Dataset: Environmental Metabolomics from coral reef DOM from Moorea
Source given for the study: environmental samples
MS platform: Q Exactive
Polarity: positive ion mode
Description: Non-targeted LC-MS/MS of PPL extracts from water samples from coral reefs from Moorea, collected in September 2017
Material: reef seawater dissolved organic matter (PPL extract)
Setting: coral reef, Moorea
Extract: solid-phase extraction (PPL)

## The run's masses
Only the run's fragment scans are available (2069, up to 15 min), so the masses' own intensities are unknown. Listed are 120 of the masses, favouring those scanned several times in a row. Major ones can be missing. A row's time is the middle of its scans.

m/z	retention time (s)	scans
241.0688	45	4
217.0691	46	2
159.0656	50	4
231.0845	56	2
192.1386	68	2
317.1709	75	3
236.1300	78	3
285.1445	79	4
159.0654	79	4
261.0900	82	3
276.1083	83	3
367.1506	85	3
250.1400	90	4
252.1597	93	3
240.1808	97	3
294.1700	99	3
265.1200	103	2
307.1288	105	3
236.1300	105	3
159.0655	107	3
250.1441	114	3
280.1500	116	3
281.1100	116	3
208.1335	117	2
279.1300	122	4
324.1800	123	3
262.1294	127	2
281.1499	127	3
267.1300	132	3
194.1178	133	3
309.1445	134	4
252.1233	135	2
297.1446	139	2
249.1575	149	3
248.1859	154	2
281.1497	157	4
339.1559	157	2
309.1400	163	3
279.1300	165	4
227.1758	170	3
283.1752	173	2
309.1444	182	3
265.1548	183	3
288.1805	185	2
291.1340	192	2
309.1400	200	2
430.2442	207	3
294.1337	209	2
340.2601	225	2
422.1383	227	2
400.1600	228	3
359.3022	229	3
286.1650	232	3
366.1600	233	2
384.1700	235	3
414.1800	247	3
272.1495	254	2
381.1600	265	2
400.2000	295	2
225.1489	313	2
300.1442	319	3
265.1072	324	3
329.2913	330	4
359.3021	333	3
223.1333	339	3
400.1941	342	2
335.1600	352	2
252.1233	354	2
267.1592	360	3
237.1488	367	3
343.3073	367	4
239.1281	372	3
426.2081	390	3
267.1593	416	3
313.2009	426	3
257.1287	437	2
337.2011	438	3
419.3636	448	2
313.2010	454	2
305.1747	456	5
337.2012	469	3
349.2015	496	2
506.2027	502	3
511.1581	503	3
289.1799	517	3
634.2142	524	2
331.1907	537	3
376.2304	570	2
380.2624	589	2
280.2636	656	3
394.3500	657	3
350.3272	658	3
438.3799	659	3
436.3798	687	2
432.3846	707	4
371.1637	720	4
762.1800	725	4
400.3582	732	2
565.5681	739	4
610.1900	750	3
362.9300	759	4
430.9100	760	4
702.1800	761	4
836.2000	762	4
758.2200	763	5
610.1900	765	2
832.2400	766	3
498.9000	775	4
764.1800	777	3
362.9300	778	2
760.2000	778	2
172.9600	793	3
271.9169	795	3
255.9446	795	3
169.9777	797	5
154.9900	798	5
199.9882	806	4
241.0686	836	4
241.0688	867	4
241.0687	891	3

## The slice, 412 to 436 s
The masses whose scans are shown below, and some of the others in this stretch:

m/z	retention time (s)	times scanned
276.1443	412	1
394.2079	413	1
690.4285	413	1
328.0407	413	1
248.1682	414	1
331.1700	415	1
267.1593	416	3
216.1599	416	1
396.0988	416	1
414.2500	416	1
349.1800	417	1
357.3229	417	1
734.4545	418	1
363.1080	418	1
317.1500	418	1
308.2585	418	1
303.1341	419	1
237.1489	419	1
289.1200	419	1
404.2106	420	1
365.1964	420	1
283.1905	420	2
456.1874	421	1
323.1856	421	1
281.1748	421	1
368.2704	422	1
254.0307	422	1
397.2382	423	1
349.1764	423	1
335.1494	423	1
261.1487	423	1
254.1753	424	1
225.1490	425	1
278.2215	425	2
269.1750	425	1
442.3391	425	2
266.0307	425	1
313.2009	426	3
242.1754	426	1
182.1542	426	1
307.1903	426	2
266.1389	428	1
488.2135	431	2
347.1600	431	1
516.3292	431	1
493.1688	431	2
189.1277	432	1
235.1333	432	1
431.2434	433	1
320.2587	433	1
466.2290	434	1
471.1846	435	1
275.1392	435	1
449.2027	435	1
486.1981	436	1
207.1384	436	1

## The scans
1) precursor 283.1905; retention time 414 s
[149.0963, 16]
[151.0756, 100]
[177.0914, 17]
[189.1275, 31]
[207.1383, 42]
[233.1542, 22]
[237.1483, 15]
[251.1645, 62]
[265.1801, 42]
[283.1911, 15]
Ion formula C16H27O4+; adduct and structure open.
Assigned peaks:
  m/z 149.0963 C10H13O+
  m/z 151.0756 C9H11O2+
  m/z 189.1275 C13H17O+
  m/z 207.1383 C13H19O2+ loss of C3H8O2
  m/z 233.1542 C15H21O2+
  m/z 237.1483 C14H21O3+ loss of C2H6O
  m/z 251.1645 C15H23O3+ loss of CH4O
  m/z 265.1801 C16H25O3+ loss of H2O
  m/z 283.1911 C16H27O4+ precursor

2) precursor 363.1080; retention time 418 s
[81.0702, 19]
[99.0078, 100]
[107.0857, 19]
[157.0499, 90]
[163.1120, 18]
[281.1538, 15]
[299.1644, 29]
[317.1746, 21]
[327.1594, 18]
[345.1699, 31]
Fragments with one fitting formula: 163.1120 C11H15O+, 157.0499 C7H9O4+, 107.0857 C8H11+, 99.0078 C4H3O3+, 81.0702 C6H9+.

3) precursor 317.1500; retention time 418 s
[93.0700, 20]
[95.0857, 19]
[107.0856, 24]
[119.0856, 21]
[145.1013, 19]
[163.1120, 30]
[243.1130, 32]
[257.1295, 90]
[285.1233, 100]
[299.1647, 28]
C17H21N2O4+; most likely C17H20N2O4 as [M+H]+. No structure assigned. This scan alone may not settle the call.
Assigned peaks:
  m/z 93.0700 C7H9+
  m/z 95.0857 C7H11+
  m/z 107.0856 C8H11+
  m/z 119.0856 C9H11+
  m/z 145.1013 C11H13+
  m/z 163.1120 C11H15O+
  m/z 243.1130 C14H15N2O2+ loss of C3H6O2
  m/z 257.1295 C15H17N2O2+ loss of C2H4O2
  m/z 285.1233 C16H17N2O3+ loss of CH4O

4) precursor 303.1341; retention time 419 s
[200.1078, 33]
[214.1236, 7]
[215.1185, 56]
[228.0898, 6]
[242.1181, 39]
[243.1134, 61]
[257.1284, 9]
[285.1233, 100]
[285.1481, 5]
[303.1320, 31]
C16H19N2O4+; most likely C16H18N2O4 as [M+H]+. No structure assigned.
Assigned peaks:
  m/z 200.1078 C13H14NO+
  m/z 214.1236 C14H16NO+ loss of C2H3NO3
  m/z 215.1185 C13H15N2O+ loss of C3H4O3
  m/z 242.1181 C15H16NO2+ loss of CH3NO2
  m/z 243.1134 C14H15N2O2+ loss of C2H4O2
  m/z 257.1284 C15H17N2O2+ loss of CH2O2
  m/z 285.1233 C16H17N2O3+ loss of H2O
  m/z 303.1320 C16H19N2O4+ precursor

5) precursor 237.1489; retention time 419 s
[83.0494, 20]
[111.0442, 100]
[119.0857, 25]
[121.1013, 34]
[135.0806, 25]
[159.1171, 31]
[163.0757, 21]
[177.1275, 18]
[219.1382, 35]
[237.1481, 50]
C14H21O3+; most likely C14H20O3 as [M+H]+. No structure assigned.
Assigned peaks:
  m/z 83.0494 C5H7O+
  m/z 111.0442 C6H7O2+
  m/z 119.0857 C9H11+
  m/z 121.1013 C9H13+
  m/z 135.0806 C9H11O+
  m/z 159.1171 C12H15+ loss of C2H6O3
  m/z 163.0757 C10H11O2+ loss of C4H10O
  m/z 177.1275 C12H17O+ loss of C2H4O2
  m/z 219.1382 C14H19O2+ loss of H2O
  m/z 237.1481 C14H21O3+ precursor

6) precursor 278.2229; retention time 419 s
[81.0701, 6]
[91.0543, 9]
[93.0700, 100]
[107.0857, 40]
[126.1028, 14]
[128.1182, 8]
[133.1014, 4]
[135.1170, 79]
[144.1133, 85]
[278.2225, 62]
Tentative composition C16H28N3O+.
Assigned peaks:
  m/z 81.0701 C6H9+
  m/z 91.0543 C7H7+
  m/z 93.0700 C7H9+
  m/z 107.0857 C8H11+
  m/z 126.1028 C6H12N3+
  m/z 128.1182 C6H14N3+
  m/z 133.1014 C10H13+
  m/z 135.1170 C10H15+
  m/z 144.1133 C6H14N3O+
  m/z 278.2225 C16H28N3O+ precursor

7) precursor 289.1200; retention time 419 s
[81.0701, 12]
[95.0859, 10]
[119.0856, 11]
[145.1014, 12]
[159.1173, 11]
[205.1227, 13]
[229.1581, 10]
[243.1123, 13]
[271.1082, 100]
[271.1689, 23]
Likely calcium adduct ion: CaC12H22N2O2Na+.

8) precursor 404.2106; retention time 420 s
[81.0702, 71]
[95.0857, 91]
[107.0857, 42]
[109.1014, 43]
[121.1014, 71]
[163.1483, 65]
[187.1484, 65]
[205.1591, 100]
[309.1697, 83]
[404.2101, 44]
Ranked ion formulas (unconfirmed): C19H34NO6S+ 0.64. If C19H34NO6S+: assigned ions: 309.1697 C17H25O5+, 205.1591 C14H21O+, 187.1484 C14H19+, 163.1483 C12H19+, 121.1014 C9H13+, 109.1014 C8H13+, 107.0857 C8H11+, 95.0857 C7H11+, 81.0702 C6H9+.

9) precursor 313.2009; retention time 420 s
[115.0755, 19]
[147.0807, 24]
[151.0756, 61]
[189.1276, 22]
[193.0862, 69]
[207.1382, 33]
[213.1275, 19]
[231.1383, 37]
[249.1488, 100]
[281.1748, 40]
C17H29O5+; most likely C17H28O5 as [M+H]+. No structure assigned.
Assigned peaks:
  m/z 115.0755 C6H11O2+
  m/z 147.0807 C10H11O+
  m/z 151.0756 C9H11O2+
  m/z 207.1382 C13H19O2+
  m/z 213.1275 C15H17O+
  m/z 231.1383 C15H19O2+
  m/z 249.1488 C15H21O3+
  m/z 281.1748 C16H25O4+ loss of CH4O
Possible structures for C17H28O5 [M+H]+ (probability):
  Arteether, CCOC1OC2OC3(C)CCC4C(C)CCC(C1C)C24OO3, p=11%
  methyl 9-(2-methoxy-3,4-dimethyl-5-oxofuran-2-yl)nonanoate, COC(=O)CCCCCCCCC1(OC)OC(=O)C(C)=C1C, p=10%
  not listed, p=79%

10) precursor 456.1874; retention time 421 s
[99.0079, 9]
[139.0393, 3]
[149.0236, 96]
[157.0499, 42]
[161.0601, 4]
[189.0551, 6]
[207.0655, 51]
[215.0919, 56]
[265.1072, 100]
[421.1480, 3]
C21H30NO10+; most likely C21H26O10 as [M+NH4]+. No structure assigned.
Assigned peaks:
  m/z 99.0079 C4H3O3+
  m/z 149.0236 C8H5O3+
  m/z 157.0499 C7H9O4+
  m/z 189.0551 C11H9O3+
  m/z 207.0655 C11H11O4+
  m/z 215.0919 C10H15O5+
  m/z 265.1072 C14H17O5+

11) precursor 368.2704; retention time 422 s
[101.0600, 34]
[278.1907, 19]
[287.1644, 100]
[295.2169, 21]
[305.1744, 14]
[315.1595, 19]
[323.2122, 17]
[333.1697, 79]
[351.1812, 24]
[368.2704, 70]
Neutral losses: C2H7N to 323.2122. Fragments with one fitting formula: 101.0600 C5H9O2+.

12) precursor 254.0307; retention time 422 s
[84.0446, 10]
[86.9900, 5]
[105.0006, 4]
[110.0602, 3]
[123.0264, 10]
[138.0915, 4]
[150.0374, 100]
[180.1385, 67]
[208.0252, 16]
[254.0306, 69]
Tentative composition C11H12NO2S2+.
Assigned peaks:
  m/z 84.0446 C4H6NO+
  m/z 86.9900 C3H3OS+
  m/z 105.0006 C3H5O2S+
  m/z 123.0264 C7H7S+
  m/z 150.0374 C8H8NS+
  m/z 208.0252 C10H10NS2+ loss of CH2O2
  m/z 254.0306 C11H12NO2S2+ precursor

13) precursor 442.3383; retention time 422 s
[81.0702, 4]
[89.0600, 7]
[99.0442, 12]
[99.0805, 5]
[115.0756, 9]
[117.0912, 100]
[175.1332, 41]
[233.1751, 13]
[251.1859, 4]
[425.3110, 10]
Likely PPG (7), CC(O)COC(C)COC(C)COC(C)COC(C)COC(C)COC(C)CO or a close isomer (C21H44O8, [M+NH4]+). Class: Organooxygen compounds.
Assigned peaks:
  m/z 89.0600 C4H9O2+
  m/z 99.0442 C5H7O2+
  m/z 99.0805 C6H11O+
  m/z 115.0756 C6H11O2+
  m/z 117.0912 C6H13O2+
  m/z 175.1332 C9H19O3+
  m/z 233.1751 C12H25O4+
  m/z 251.1859 C12H27O5+
  m/z 425.3110 C21H45O8+ loss of NH3
Possible structures for C21H44O8 [M+NH4]+ (probability):
  PPG (7), CC(O)COC(C)COC(C)COC(C)COC(C)COC(C)COC(C)CO, p=43%
  OCCCOCCCOCCCOCCCOCCCOCCCOCCCO, p=10%
  CC(O)COCC(C)OCC(C)OCC(C)OCC(C)OCC(C)OCC(C)O, p=7%
  not listed, p=40%

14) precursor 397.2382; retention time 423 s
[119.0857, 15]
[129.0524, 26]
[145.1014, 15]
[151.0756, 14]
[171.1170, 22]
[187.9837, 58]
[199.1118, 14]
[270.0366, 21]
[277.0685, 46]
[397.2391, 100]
Tentative composition C25H33O4+.
Assigned peaks:
  m/z 119.0857 C9H11+
  m/z 145.1014 C11H13+
  m/z 151.0756 C9H11O2+
  m/z 171.1170 C13H15+
  m/z 199.1118 C14H15O+
  m/z 397.2391 C25H33O4+ precursor
Possible structures for C25H32O4 [M+H]+ (probability):
  Melengestrol acetate, C=C1CC2C3C=C(C)C4=CC(=O)CCC4(C)C3CCC2(C)C1(OC(C)=O)C(C)=O, p=32%
  CC1(C)C(=O)C=CC2(C)C3CCC4(C)C(c5ccoc5)CC5OC54C3C(O)CC12, p=9%
  CC(=O)OC1(C(C)=O)C(C)CC2C3C=C(C)C4=CC(=O)C=CC4(C)C3CCC21C, p=5%
  not listed, p=54%

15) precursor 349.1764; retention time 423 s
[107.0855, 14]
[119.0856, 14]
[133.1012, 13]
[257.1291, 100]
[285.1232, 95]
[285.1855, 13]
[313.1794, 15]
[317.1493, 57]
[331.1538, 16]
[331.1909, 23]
C18H25N2O5+; most likely C18H24N2O5 as [M+H]+. No structure assigned.
Assigned peaks:
  m/z 107.0855 C8H11+
  m/z 119.0856 C9H11+
  m/z 133.1012 C10H13+
  m/z 257.1291 C15H17N2O2+ loss of C3H8O3
  m/z 285.1232 C16H17N2O3+
  m/z 317.1493 C17H21N2O4+ loss of CH4O

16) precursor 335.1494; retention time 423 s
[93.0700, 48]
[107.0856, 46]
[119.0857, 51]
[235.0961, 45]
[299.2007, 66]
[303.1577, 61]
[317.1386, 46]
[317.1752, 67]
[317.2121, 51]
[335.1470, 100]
Ion formula C18H23O6+; adduct and structure open. This scan alone may not settle the call.
Assigned peaks:
  m/z 93.0700 C7H9+
  m/z 107.0856 C8H11+
  m/z 119.0857 C9H11+
  m/z 235.0961 C13H15O4+
  m/z 317.1386 C18H21O5+ loss of H2O
  m/z 335.1470 C18H23O6+ precursor

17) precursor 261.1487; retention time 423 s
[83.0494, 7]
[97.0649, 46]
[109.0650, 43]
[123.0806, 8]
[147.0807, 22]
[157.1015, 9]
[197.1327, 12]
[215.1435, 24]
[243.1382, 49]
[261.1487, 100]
C16H21O3+; most likely C16H20O3 as [M+H]+. No structure assigned.
Assigned peaks:
  m/z 83.0494 C5H7O+
  m/z 97.0649 C6H9O+
  m/z 109.0650 C7H9O+
  m/z 123.0806 C8H11O+
  m/z 147.0807 C10H11O+
  m/z 157.1015 C12H13+
  m/z 197.1327 C15H17+ loss of CH2O2 + H2O
  m/z 215.1435 C15H19O+ loss of CH2O2
  m/z 243.1382 C16H19O2+ loss of H2O
  m/z 261.1487 C16H21O3+ precursor

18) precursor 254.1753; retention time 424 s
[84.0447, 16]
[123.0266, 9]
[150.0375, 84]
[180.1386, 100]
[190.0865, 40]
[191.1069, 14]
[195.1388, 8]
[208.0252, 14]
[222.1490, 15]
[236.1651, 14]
C14H24NO3+; most likely C14H23NO3 as [M+H]+. No structure assigned. Class: Carboxylic acids and derivatives.
Assigned peaks:
  m/z 84.0447 C4H6NO+
  m/z 180.1386 C11H18NO+ loss of C3H6O2
  m/z 191.1069 C12H15O2+
  m/z 195.1388 C12H19O2+ loss of C2H5NO
  m/z 222.1490 C13H20NO2+ loss of CH4O
  m/z 236.1651 C14H22NO2+ loss of H2O

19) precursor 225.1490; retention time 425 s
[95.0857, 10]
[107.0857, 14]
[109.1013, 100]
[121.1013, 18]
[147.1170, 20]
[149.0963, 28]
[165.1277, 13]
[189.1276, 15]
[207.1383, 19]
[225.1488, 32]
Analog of 7-methylidene-10-oxo-4-propan-2-ylundec-5-enoic acid (C=C(C=CC(CCC(=O)O)C(C)C)CCC(C)=O); mass difference -28.0313, -C2H4. (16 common, 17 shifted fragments) Formula C13H20O3, [M+H]+. The scaffold is a hypothesis.
Assigned peaks:
  m/z 95.0857 C7H11+
  m/z 107.0857 C8H11+
  m/z 109.1013 C8H13+
  m/z 121.1013 C9H13+
  m/z 147.1170 C11H15+ loss of C2H6O3
  m/z 149.0963 C10H13O+ loss of C3H8O2
  m/z 165.1277 C11H17O+ loss of C2H4O2
  m/z 189.1276 C13H17O+ loss of 2 H2O
  m/z 207.1383 C13H19O2+ loss of H2O
  m/z 225.1488 C13H21O3+ precursor

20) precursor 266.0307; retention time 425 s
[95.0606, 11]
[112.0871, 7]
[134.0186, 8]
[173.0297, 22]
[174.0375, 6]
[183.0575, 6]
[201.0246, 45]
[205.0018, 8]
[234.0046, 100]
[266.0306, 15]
C12H12NO2S2+; most likely C12H11NO2S2 as [M+H]+. No structure assigned.
Assigned peaks:
  m/z 173.0297 C10H7NS+•
  m/z 174.0375 C10H8NS+ loss of C2H4O2S
  m/z 201.0246 C11H7NOS+•
  m/z 234.0046 C11H8NOS2+ loss of CH4O
  m/z 266.0306 C12H12NO2S2+ precursor

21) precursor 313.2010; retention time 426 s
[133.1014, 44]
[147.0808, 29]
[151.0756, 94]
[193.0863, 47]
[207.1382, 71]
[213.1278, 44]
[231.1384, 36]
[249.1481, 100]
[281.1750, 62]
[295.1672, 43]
C17H29O5+; most likely C17H28O5 as [M+H]+. No structure assigned.
Assigned peaks:
  m/z 133.1014 C10H13+
  m/z 147.0808 C10H11O+
  m/z 151.0756 C9H11O2+
  m/z 207.1382 C13H19O2+
  m/z 213.1278 C15H17O+
  m/z 231.1384 C15H19O2+
  m/z 249.1481 C15H21O3+
  m/z 281.1750 C16H25O4+ loss of CH4O
Possible structures for C17H28O5 [M+H]+ (probability):
  Arteether, CCOC1OC2OC3(C)CCC4C(C)CCC(C1C)C24OO3, p=11%
  methyl 9-(2-methoxy-3,4-dimethyl-5-oxofuran-2-yl)nonanoate, COC(=O)CCCCCCCCC1(OC)OC(=O)C(C)=C1C, p=10%
  not listed, p=79%

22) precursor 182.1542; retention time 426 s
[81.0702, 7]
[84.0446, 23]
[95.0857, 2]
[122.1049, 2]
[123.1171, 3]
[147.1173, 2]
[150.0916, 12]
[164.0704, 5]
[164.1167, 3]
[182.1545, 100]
C11H20NO+; most likely C11H19NO as [M+H]+. No structure assigned.
Assigned peaks:
  m/z 81.0702 C6H9+
  m/z 84.0446 C4H6NO+ loss of C7H14
  m/z 95.0857 C7H11+ loss of C4H9NO
  m/z 123.1171 C9H15+ loss of C2H5NO
  m/z 147.1173 C11H15+ loss of H2O + NH3
  m/z 182.1545 C11H20NO+ precursor

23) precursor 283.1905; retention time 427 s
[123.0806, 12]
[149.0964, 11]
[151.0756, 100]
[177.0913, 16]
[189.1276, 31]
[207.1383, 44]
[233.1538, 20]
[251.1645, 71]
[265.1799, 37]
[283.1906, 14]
C16H27O4+; most likely C16H26O4 as [M+H]+. No structure assigned.
Assigned peaks:
  m/z 123.0806 C8H11O+
  m/z 149.0964 C10H13O+
  m/z 151.0756 C9H11O2+
  m/z 189.1276 C13H17O+
  m/z 207.1383 C13H19O2+ loss of C3H8O2
  m/z 233.1538 C15H21O2+
  m/z 251.1645 C15H23O3+ loss of CH4O
  m/z 265.1799 C16H25O3+ loss of H2O
  m/z 283.1906 C16H27O4+ precursor

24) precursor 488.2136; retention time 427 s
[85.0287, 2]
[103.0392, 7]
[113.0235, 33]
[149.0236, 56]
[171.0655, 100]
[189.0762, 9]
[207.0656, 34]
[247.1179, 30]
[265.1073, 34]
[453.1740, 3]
C22H34NO11+; most likely C22H30O11 as [M+NH4]+. No structure assigned. Class: Carboxylic acids and derivatives.
Assigned peaks:
  m/z 103.0392 C4H7O3+
  m/z 113.0235 C5H5O3+
  m/z 149.0236 C8H5O3+
  m/z 171.0655 C8H11O4+
  m/z 189.0762 C8H13O5+
  m/z 207.0656 C11H11O4+
  m/z 247.1179 C11H19O6+
  m/z 265.1073 C14H17O5+

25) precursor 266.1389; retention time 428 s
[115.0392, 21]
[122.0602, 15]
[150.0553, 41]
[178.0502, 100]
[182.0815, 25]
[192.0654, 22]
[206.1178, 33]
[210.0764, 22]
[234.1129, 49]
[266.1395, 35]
Ion formula C14H20NO4+; adduct and structure open.
Assigned peaks:
  m/z 115.0392 C5H7O3+
  m/z 122.0602 C7H8NO+
  m/z 150.0553 C8H8NO2+
  m/z 178.0502 C9H8NO3+ loss of C5H12O
  m/z 182.0815 C9H12NO3+ loss of C5H8O
  m/z 192.0654 C10H10NO3+ loss of C4H10O
  m/z 206.1178 C12H16NO2+ loss of C2H4O2
  m/z 210.0764 C10H12NO4+ loss of C4H8
  m/z 234.1129 C13H16NO3+ loss of CH4O
  m/z 266.1395 C14H20NO4+ precursor

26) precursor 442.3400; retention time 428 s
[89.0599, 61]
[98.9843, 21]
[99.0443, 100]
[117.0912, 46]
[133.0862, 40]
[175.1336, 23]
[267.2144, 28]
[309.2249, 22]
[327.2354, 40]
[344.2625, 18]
Tentatively PPG (7), CC(O)COC(C)COC(C)COC(C)COC(C)COC(C)COC(C)CO or a related isomer (C21H44O8, [M+NH4]+).
Assigned peaks:
  m/z 89.0599 C4H9O2+
  m/z 99.0443 C5H7O2+
  m/z 117.0912 C6H13O2+
  m/z 133.0862 C6H13O3+
  m/z 175.1336 C9H19O3+

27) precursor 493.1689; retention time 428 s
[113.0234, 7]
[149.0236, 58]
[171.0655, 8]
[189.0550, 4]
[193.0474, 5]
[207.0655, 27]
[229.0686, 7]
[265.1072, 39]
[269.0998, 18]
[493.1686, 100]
Comes out with scan 24, and the two masses fit one molecule, C22H30O11, as [M+NH4]+ there and [M+Na]+ here. That would make the ion C22H30NaO11+.
Assigned peaks:
  m/z 113.0234 C5H5O3+
  m/z 149.0236 C8H5O3+
  m/z 171.0655 C8H11O4+
  m/z 189.0550 C11H9O3+
  m/z 193.0474 C8H10NaO4+
  m/z 207.0655 C11H11O4+
  m/z 229.0686 C8H14NaO6+
  m/z 265.1072 C14H17O5+
  m/z 269.0998 C11H18NaO6+
  m/z 493.1686 C22H30NaO11+ precursor

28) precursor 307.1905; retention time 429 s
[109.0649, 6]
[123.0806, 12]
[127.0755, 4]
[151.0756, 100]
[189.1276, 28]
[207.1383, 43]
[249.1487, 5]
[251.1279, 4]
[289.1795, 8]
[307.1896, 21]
Ion formula C18H27O4+; adduct and structure open.
Assigned peaks:
  m/z 109.0649 C7H9O+
  m/z 123.0806 C8H11O+
  m/z 127.0755 C7H11O2+
  m/z 151.0756 C9H11O2+
  m/z 189.1276 C13H17O+
  m/z 207.1383 C13H19O2+
  m/z 249.1487 C15H21O3+ loss of C3H6O
  m/z 251.1279 C14H19O4+ loss of C4H8
  m/z 289.1795 C18H25O3+ loss of H2O
  m/z 307.1896 C18H27O4+ precursor

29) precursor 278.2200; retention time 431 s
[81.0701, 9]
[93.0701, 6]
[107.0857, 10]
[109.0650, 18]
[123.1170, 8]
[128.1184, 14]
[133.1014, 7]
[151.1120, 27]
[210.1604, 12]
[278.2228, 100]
Fragments with one fitting formula: 128.1184 C6H14N3+, 123.1170 C9H15+, 81.0701 C6H9+.

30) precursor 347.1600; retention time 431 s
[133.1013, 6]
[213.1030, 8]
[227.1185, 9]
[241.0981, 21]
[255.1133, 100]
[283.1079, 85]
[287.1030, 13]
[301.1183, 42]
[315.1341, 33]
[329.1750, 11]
C18H23N2O5+; most likely C18H22N2O5 as [M+H]+. No structure assigned.
Assigned peaks:
  m/z 133.1013 C10H13+
  m/z 213.1030 C13H13N2O+
  m/z 227.1185 C14H15N2O+
  m/z 241.0981 C14H13N2O2+
  m/z 255.1133 C15H15N2O2+ loss of C3H8O3
  m/z 283.1079 C16H15N2O3+
  m/z 287.1030 C15H15N2O4+ loss of C3H8O
  m/z 301.1183 C16H17N2O4+ loss of C2H6O
  m/z 315.1341 C17H19N2O4+ loss of CH4O

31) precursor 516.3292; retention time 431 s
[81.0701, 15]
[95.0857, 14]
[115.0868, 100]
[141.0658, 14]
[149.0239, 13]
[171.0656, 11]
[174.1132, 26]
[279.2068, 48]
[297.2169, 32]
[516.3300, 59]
Fragments with one fitting formula: 174.1132 C8H16NO3+, 171.0656 C8H11O4+, 141.0658 C6H9N2O2+, 115.0868 C5H11N2O+, 95.0857 C7H11+, 81.0701 C6H9+. Ranked ion formulas (unconfirmed): C25H46N3O8+ 0.40.

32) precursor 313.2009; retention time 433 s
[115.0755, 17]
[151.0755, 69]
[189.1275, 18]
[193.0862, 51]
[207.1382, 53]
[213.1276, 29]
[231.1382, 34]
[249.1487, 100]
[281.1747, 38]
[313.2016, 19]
C17H29O5+; most likely C17H28O5 as [M+H]+. No structure assigned.
Assigned peaks:
  m/z 115.0755 C6H11O2+
  m/z 151.0755 C9H11O2+
  m/z 207.1382 C13H19O2+
  m/z 213.1276 C15H17O+
  m/z 231.1382 C15H19O2+
  m/z 249.1487 C15H21O3+
  m/z 281.1747 C16H25O4+ loss of CH4O
  m/z 313.2016 C17H29O5+ precursor
Possible structures for C17H28O5 [M+H]+ (probability):
  Arteether, CCOC1OC2OC3(C)CCC4C(C)CCC(C1C)C24OO3, p=11%
  methyl 9-(2-methoxy-3,4-dimethyl-5-oxofuran-2-yl)nonanoate, COC(=O)CCCCCCCCC1(OC)OC(=O)C(C)=C1C, p=10%
  not listed, p=79%

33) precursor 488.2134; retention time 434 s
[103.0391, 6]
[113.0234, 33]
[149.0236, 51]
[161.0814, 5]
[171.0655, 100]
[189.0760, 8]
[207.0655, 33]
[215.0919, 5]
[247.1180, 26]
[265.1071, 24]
C22H34NO11+; most likely C22H30O11 as [M+NH4]+. No structure assigned. Class: Carboxylic acids and derivatives.
Assigned peaks:
  m/z 103.0391 C4H7O3+
  m/z 113.0234 C5H5O3+
  m/z 149.0236 C8H5O3+
  m/z 161.0814 C7H13O4+
  m/z 171.0655 C8H11O4+
  m/z 189.0760 C8H13O5+
  m/z 207.0655 C11H11O4+
  m/z 215.0919 C10H15O5+
  m/z 247.1180 C11H19O6+
  m/z 265.1071 C14H17O5+

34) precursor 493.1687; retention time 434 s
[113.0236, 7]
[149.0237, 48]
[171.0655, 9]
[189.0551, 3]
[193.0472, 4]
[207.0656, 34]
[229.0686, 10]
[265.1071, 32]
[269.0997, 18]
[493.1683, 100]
Comes out with scan 24, and the two masses fit one molecule, C22H30O11, as [M+NH4]+ there and [M+Na]+ here. The ion is then C22H30NaO11+.
Assigned peaks:
  m/z 113.0236 C5H5O3+
  m/z 149.0237 C8H5O3+
  m/z 171.0655 C8H11O4+
  m/z 189.0551 C11H9O3+
  m/z 193.0472 C8H10NaO4+
  m/z 207.0656 C11H11O4+
  m/z 229.0686 C8H14NaO6+
  m/z 265.1071 C14H17O5+
  m/z 269.0997 C11H18NaO6+
  m/z 493.1683 C22H30NaO11+ precursor

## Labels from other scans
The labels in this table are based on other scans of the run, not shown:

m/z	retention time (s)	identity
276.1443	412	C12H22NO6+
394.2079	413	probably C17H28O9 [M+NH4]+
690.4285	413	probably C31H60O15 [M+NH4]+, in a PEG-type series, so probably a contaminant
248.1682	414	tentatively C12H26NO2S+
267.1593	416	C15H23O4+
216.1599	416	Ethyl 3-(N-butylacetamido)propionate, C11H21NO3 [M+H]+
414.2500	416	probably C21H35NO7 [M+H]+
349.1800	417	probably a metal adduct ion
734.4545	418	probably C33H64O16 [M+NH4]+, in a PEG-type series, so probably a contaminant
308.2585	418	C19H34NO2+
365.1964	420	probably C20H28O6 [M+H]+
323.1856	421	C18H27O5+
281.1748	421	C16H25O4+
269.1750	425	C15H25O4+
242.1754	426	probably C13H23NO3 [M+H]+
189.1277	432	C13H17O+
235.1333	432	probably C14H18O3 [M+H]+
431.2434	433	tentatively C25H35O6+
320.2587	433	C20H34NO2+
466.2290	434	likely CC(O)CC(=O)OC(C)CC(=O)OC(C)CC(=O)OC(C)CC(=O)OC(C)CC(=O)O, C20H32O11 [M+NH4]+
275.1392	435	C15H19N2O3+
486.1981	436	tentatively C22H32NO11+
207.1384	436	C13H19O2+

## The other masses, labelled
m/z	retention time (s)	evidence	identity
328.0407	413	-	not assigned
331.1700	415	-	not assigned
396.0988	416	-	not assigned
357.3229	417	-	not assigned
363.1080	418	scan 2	not assigned
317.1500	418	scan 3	probably C17H20N2O4 [M+H]+
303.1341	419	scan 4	probably C16H18N2O4 [M+H]+
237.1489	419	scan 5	probably C14H20O3 [M+H]+
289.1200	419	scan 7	probably a calcium adduct ion
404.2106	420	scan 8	not assigned
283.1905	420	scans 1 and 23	probably C16H26O4 [M+H]+
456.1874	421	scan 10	probably C21H26O10 [M+NH4]+
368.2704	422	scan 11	not assigned
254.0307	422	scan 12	tentatively C11H12NO2S2+
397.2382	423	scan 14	tentatively C25H33O4+
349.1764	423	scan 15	probably C18H24N2O5 [M+H]+
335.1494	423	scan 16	probably C18H23O6+
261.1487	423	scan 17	probably C16H20O3 [M+H]+
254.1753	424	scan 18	probably C14H23NO3 [M+H]+
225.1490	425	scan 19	probably C13H20O3 [M+H]+
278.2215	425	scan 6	tentatively C16H28N3O+
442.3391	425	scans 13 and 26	likely PPG (7) or an isomer, C21H44O8 [M+NH4]+, usually a lab contaminant
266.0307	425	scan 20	probably C12H11NO2S2 [M+H]+
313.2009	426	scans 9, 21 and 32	probably C17H28O5 [M+H]+
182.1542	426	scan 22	probably C11H19NO [M+H]+
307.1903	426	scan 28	C18H27O4+
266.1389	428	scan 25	C14H20NO4+
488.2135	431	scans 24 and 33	probably C22H30O11 [M+NH4]+
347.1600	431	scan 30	probably C18H22N2O5 [M+H]+
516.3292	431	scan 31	not assigned
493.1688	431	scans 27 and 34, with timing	probably [M+Na]+ of the molecule that gives 488.2135 (C22H30O11)
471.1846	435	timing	probably [M+Na]+ of the molecule that gives 466.2290 (C20H32O11)
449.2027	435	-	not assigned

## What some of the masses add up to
- At 431 s, 2 masses probably come from one molecule, C22H30O11: 488.2135 [M+NH4]+ and 493.1688 [M+Na]+.
- At 434 s, 2 masses probably come from one molecule, likely CC(O)CC(=O)OC(C)CC(=O)OC(C)CC(=O)OC(C)CC(=O)OC(C)CC(=O)O (C20H32O11): 466.2290 [M+NH4]+ and 471.1846 [M+Na]+.